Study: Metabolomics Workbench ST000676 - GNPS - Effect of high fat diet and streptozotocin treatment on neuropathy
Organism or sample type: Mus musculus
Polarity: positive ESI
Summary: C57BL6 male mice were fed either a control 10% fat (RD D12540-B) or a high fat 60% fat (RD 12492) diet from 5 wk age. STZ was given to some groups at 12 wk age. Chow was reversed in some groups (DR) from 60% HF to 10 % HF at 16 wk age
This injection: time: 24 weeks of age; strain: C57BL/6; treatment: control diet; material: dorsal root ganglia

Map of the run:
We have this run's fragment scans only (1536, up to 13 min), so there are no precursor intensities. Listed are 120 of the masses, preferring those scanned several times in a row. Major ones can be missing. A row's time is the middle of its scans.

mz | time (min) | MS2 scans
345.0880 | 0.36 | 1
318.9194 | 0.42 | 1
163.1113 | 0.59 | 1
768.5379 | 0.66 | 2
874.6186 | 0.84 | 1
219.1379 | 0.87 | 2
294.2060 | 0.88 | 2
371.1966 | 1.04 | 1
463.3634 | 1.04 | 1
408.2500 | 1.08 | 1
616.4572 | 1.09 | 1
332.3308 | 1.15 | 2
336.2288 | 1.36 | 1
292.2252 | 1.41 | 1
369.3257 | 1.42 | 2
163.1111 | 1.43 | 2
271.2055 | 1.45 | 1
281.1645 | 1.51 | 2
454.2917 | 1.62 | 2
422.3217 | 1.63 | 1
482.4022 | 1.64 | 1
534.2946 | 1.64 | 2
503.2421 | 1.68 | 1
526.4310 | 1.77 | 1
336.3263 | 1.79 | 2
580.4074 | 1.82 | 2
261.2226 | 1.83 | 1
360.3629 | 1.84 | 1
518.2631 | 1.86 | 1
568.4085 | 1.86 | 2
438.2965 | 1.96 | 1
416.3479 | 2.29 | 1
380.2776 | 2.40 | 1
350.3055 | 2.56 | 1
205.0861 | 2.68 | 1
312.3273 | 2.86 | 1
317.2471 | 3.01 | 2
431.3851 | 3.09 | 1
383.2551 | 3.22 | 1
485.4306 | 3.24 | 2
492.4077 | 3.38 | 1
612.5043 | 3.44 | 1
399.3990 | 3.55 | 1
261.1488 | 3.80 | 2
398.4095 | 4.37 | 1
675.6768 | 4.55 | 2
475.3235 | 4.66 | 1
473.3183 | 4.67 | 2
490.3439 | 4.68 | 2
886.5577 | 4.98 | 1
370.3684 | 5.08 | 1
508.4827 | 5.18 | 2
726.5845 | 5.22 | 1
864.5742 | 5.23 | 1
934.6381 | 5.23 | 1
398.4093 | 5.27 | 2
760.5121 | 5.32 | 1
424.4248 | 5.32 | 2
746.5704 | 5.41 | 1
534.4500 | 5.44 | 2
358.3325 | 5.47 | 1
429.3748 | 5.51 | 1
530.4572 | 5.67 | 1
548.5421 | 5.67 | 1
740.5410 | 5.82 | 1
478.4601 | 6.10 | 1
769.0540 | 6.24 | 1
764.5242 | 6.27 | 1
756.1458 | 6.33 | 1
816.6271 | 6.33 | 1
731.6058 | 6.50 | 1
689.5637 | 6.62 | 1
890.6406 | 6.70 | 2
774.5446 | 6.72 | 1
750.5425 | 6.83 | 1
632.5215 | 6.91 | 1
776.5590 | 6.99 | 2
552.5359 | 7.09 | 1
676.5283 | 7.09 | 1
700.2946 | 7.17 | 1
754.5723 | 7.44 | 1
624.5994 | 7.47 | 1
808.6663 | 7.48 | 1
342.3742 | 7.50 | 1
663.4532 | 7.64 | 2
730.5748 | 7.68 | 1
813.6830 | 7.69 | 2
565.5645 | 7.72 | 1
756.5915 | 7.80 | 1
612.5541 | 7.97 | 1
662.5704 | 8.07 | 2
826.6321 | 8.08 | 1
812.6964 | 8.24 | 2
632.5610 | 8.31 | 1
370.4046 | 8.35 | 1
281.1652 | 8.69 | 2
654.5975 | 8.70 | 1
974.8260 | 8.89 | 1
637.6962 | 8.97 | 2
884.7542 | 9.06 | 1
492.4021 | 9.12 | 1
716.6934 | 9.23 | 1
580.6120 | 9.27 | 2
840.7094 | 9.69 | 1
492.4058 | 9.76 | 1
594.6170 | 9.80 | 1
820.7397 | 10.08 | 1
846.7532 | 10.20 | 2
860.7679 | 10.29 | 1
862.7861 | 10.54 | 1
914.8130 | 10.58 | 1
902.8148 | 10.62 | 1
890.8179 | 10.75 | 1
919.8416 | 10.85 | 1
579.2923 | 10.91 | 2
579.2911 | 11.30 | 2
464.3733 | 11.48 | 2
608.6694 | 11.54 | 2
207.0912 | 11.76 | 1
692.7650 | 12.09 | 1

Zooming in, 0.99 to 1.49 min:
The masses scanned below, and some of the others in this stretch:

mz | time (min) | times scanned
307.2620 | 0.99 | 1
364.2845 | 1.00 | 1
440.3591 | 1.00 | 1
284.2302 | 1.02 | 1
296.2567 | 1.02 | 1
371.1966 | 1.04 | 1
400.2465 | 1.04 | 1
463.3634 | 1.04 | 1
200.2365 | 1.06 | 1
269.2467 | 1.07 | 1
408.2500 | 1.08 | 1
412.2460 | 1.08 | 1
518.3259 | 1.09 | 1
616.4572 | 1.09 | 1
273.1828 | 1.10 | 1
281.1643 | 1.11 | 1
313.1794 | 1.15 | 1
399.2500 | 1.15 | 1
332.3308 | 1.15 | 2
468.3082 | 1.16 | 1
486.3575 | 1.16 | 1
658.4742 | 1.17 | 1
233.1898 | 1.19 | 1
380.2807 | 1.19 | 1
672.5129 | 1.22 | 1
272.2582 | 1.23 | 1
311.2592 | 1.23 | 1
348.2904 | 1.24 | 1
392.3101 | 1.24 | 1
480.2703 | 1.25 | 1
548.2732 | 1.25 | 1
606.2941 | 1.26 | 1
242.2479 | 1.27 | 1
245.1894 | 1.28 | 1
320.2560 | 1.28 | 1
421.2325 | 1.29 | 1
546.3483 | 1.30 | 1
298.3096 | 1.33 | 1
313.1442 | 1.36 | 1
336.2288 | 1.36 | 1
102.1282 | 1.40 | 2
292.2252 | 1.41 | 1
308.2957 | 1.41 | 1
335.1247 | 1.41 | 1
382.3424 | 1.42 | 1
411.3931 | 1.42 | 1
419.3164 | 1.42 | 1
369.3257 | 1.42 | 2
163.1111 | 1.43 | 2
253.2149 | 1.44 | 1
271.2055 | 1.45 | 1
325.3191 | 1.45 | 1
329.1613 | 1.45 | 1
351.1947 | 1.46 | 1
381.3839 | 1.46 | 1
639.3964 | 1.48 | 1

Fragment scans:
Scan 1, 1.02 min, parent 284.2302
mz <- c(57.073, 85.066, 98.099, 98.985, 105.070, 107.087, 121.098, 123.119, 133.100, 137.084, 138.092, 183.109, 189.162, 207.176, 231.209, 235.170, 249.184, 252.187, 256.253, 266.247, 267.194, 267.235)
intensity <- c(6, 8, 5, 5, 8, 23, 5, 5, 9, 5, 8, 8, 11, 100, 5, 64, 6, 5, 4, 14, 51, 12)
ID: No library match. Formula: undetermined.

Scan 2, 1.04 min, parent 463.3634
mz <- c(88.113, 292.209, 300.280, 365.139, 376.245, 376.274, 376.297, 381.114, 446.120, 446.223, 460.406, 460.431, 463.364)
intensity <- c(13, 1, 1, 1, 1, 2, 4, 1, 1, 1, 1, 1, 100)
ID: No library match. Formula candidates: C26H47N4O3+, score 0.18. Small ions: 88.113 C5H14N+.

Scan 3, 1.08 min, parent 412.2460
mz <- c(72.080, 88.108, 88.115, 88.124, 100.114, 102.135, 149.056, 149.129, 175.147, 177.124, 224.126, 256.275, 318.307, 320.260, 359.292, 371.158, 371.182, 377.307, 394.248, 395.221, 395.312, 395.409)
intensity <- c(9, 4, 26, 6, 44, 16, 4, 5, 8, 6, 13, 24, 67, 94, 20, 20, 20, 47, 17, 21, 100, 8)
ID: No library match. Formula: undetermined. Mass differences fit NH3 to 395.221. Small ions: 72.080 C4H10N+.

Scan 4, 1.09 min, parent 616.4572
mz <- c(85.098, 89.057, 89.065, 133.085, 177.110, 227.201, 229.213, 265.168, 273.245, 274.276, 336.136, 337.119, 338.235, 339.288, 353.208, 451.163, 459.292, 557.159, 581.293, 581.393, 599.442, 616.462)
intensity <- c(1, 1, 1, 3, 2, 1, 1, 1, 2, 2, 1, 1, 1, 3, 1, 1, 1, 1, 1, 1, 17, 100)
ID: The ion is C30H66NO11+. A better scan would help confirm this.

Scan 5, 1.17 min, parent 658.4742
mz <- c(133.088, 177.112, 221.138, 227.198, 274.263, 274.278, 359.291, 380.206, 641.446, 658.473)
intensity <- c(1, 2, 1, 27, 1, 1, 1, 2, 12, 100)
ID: Tentative composition C32H68NO12+. A better scan would help confirm this.

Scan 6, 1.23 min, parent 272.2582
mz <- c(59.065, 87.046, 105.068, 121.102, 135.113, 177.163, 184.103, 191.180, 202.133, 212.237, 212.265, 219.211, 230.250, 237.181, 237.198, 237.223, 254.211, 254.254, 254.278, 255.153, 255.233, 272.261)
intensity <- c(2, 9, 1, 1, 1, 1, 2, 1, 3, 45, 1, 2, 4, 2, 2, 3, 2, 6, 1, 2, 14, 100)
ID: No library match. Formula candidates: C16H34NO2+, score 0.88. If right, neutral C16H33NO2, [M+H]+. Under C16H34NO2+: peaks explained: 255.233 C16H31O2+, 237.223 C16H29O+, 230.250 C14H32NO+, 212.237 C14H30N+. Mass differences fit NH3 to 255.233, C2H4O2 to 212.237.

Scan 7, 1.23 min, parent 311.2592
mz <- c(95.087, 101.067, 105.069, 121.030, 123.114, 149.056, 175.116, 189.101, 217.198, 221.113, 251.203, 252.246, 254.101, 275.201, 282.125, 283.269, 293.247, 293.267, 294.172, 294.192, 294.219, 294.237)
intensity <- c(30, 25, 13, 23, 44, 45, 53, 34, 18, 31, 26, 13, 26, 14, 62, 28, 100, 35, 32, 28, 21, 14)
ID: Tentative composition C19H35O3+.

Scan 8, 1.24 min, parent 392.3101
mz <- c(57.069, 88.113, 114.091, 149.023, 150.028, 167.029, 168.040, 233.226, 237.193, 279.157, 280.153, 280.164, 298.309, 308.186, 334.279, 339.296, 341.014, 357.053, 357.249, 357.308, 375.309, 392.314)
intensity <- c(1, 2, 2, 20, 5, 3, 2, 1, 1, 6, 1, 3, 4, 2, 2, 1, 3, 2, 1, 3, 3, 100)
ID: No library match. Formula: undetermined. Small ions: 168.040 C6H6N3O3+, 88.113 C5H14N+.

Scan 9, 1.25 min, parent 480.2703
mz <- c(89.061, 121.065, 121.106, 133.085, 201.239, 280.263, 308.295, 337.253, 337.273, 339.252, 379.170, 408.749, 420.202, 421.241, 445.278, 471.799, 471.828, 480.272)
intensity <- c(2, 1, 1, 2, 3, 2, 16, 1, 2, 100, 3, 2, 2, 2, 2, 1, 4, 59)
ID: Likely the lipid PE 17:1 (C22H42NO8P, [M+H]+). Confidence 0.81.
Peak formulas, by exact mass: 308.295 = C20H38NO+; 339.252 = C20H35O4+; 480.272 = C22H43NO8P+ (precursor)

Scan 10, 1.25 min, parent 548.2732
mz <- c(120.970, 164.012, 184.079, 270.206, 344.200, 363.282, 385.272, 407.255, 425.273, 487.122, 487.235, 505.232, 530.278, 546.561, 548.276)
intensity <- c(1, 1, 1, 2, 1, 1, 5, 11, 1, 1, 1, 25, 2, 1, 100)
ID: Tentatively the lipid LPE 22:6 (C27H44NO7P, [M+Na]+). Confidence 0.66.
Peak formulas, by exact mass: 407.255 = C25H36NaO3+; 505.232 = C25H39NaO7P+ (C2H5N lost); 548.276 = C27H44NNaO7P+ (precursor)

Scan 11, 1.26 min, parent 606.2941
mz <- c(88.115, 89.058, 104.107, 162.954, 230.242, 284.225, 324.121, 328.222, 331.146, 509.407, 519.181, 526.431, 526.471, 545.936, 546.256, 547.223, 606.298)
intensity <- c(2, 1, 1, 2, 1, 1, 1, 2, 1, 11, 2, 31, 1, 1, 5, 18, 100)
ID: Tentative composition C30H50KNO7P+. Another ion of the same compound would help confirm this.

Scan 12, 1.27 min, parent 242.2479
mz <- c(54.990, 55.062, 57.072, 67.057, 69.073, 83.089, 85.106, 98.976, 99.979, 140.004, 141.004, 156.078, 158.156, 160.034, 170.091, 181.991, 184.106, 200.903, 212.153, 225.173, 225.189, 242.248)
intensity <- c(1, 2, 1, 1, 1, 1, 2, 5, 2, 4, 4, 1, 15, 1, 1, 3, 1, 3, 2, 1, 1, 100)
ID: Tentative composition C15H32NO+. A better scan would help confirm this.

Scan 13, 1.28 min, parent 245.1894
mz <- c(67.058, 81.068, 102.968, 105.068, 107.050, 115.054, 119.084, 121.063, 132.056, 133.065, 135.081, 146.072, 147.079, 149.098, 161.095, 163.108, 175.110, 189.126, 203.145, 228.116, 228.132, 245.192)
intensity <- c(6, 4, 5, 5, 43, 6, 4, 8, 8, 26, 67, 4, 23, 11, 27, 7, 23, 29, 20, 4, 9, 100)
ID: The ion is C17H25O+. Confidence 0.98.
Peak formulas, by exact mass: 107.050 = C7H7O+; 115.054 = C9H7+; 133.065 = C9H9O+; 135.081 = C9H11O+; 147.079 = C10H11O+ (C7H14 lost); 175.110 = C12H15O+ (C5H10 lost); 189.126 = C13H17O+ (C4H8 lost); 203.145 = C14H19O+ (C3H6 lost); 245.192 = C17H25O+ (precursor)

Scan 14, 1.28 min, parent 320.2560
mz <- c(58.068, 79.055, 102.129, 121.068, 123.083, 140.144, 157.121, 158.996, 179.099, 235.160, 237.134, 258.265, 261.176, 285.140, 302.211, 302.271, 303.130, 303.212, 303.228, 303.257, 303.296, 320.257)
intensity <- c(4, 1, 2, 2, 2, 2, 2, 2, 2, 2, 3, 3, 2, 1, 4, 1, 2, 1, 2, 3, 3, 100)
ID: The ion is C18H35NNaO2+. Another ion of the same compound would help confirm this.

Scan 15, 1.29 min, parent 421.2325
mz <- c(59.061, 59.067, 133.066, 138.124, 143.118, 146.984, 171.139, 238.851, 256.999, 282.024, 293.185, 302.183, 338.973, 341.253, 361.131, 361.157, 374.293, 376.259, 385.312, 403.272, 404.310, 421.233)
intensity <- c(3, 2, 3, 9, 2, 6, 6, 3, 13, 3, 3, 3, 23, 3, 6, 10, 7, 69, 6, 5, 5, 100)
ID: The ion is C18H39NaO7P+. A better scan would help confirm this.

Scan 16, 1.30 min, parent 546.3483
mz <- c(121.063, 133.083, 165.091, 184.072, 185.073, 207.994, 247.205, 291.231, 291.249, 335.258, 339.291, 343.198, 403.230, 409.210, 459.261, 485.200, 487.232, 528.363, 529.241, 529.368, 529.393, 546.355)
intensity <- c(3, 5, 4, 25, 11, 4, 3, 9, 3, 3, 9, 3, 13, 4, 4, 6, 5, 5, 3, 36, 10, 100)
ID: Tentative composition C28H51NO7P+. The selected precursor is its M+2 isotope peak.

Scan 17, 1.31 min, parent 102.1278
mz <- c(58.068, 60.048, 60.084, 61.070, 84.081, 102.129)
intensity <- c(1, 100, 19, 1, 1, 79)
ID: Tentative composition C6H16N+.

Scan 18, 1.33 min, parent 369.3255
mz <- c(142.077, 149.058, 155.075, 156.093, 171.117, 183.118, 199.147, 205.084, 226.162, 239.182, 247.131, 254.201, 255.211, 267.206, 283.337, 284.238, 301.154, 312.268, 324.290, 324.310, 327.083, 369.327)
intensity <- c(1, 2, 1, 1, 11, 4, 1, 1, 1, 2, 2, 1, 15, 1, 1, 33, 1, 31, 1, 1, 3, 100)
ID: Ion C25H41N2+, likely [M+H]+ of C25H40N2; structure open. Confidence 0.88.
Peak formulas, by exact mass: 171.117 = C13H15+; 183.118 = C14H15+; 255.211 = C19H27+; 284.238 = C20H30N+ (C5H11N lost); 312.268 = C22H34N+ (C3H7N lost); 369.327 = C25H41N2+ (precursor)

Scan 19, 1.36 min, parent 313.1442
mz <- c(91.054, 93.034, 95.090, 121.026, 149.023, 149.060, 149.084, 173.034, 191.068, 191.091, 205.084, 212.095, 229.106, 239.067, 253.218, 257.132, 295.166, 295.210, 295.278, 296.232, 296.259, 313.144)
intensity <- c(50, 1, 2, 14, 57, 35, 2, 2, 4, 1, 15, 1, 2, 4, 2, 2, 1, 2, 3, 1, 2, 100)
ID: [M+H]+ of C19H20O4; probably Benzyl butyl phthalate, CCCCOC(=O)c1ccccc1C(=O)OCc1ccccc1 or a near isomer. A better scan would help confirm this. Confidence 0.77.
Peak formulas, by exact mass: 91.054 = C7H7+; 149.023 = C8H5O3+; 149.060 = C9H9O2+; 313.144 = C19H21O4+ (precursor)

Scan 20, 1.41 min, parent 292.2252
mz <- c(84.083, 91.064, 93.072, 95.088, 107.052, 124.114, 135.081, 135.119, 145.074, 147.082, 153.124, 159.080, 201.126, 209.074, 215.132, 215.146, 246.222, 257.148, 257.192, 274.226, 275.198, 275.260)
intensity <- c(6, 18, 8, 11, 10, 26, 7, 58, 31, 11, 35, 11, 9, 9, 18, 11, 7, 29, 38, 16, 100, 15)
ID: Tentative composition C18H30NO2+. A better scan would help confirm this.

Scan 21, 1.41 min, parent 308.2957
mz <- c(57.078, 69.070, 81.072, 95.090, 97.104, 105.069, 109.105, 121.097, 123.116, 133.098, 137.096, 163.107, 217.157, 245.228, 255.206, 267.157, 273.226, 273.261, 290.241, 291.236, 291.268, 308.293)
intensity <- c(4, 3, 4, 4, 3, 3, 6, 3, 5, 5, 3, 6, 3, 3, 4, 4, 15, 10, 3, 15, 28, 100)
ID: The ion is C20H38NO+.

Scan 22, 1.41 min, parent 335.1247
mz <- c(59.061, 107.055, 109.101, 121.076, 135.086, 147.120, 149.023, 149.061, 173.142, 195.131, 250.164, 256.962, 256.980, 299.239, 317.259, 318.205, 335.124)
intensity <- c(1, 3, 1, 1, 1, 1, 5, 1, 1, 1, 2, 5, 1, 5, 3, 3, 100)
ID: The ion is C19H20NaO4+. Another ion of the same compound would help confirm this.

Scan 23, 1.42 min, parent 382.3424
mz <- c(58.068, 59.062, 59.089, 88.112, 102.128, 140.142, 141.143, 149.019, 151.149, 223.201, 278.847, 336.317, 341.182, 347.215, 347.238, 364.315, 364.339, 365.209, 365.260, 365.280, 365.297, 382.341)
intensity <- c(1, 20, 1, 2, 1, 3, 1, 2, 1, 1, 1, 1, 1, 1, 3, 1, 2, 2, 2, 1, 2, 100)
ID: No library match. Formula: undetermined. Small ions: 140.142 C9H18N+, 102.128 C6H16N+, 88.112 C5H14N+.

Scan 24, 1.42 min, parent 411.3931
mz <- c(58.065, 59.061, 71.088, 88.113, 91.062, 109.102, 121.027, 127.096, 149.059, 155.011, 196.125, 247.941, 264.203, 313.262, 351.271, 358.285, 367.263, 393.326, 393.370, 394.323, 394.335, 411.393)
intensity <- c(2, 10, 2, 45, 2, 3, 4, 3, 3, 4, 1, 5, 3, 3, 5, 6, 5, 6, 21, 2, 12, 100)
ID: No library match. Formula: undetermined. Small ions: 109.102 C8H13+, 88.113 C5H14N+, 59.061 C2H7N2+, 58.065 C3H8N+.

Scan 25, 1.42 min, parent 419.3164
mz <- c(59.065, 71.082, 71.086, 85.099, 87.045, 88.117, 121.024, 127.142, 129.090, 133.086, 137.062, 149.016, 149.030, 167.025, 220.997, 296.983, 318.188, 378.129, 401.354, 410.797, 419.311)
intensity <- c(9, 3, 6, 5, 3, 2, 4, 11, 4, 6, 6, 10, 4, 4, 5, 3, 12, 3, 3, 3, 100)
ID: Tentative composition C26H43O4+. A better scan would help confirm this.

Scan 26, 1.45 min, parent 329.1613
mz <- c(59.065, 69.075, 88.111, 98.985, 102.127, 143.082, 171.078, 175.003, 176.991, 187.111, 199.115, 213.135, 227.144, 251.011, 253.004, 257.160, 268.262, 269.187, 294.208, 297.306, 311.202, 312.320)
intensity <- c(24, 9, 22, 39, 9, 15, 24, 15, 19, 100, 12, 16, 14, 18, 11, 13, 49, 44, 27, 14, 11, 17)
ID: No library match. Formula: undetermined. Small ions: 102.127 C6H16N+, 88.111 C5H14N+.

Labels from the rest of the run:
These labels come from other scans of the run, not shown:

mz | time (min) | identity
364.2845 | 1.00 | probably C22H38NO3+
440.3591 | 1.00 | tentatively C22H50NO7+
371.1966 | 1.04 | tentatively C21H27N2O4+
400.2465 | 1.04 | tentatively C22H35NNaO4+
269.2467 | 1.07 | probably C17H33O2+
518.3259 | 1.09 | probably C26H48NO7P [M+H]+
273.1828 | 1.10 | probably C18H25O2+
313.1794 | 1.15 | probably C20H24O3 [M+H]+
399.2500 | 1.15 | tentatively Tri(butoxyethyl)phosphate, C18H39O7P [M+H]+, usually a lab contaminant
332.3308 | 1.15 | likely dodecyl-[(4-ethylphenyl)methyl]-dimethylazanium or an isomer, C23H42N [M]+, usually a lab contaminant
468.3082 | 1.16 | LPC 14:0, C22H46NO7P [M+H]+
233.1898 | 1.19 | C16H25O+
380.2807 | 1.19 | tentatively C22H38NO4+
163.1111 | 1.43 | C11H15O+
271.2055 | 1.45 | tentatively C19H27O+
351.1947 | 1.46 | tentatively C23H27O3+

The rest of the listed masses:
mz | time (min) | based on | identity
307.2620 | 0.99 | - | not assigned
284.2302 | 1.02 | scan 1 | not assigned
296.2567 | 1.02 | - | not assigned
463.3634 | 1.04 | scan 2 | not assigned
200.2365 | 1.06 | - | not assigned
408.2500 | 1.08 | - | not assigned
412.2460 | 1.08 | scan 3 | not assigned
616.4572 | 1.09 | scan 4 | probably C30H66NO11+
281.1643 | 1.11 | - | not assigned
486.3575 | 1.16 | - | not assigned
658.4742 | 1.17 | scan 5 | tentatively C32H68NO12+
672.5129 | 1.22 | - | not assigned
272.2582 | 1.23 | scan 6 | not assigned
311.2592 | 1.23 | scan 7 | tentatively C19H35O3+
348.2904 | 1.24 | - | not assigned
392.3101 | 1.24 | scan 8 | not assigned
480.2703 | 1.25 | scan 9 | likely PE 17:1, C22H42NO8P [M+H]+
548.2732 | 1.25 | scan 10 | tentatively LPE 22:6, C27H44NO7P [M+Na]+
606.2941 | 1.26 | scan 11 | tentatively C30H50KNO7P+
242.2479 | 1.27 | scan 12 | tentatively C15H32NO+
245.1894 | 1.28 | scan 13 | C17H25O+
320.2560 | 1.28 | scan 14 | probably C18H35NNaO2+
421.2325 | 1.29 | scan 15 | probably C18H39NaO7P+
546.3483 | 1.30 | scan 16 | perhaps an isotope peak of C28H51NO7P+
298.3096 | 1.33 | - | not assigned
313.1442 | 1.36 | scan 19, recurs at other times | likely Benzyl butyl phthalate or an isomer, C19H20O4 [M+H]+, usually a lab contaminant (perhaps background, or a peak's tail)
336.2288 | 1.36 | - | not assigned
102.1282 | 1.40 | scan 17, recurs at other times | tentatively C6H16N+ (perhaps background, or a peak's tail)
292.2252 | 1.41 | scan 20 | tentatively C18H30NO2+
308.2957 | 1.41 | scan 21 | probably C20H38NO+
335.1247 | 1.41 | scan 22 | probably C19H20NaO4+
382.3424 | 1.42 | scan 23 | not assigned
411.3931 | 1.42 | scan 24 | not assigned
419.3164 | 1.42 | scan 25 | tentatively C26H43O4+
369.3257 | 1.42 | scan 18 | probably C25H40N2 [M+H]+
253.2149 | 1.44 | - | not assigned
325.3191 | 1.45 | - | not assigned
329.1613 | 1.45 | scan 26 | not assigned
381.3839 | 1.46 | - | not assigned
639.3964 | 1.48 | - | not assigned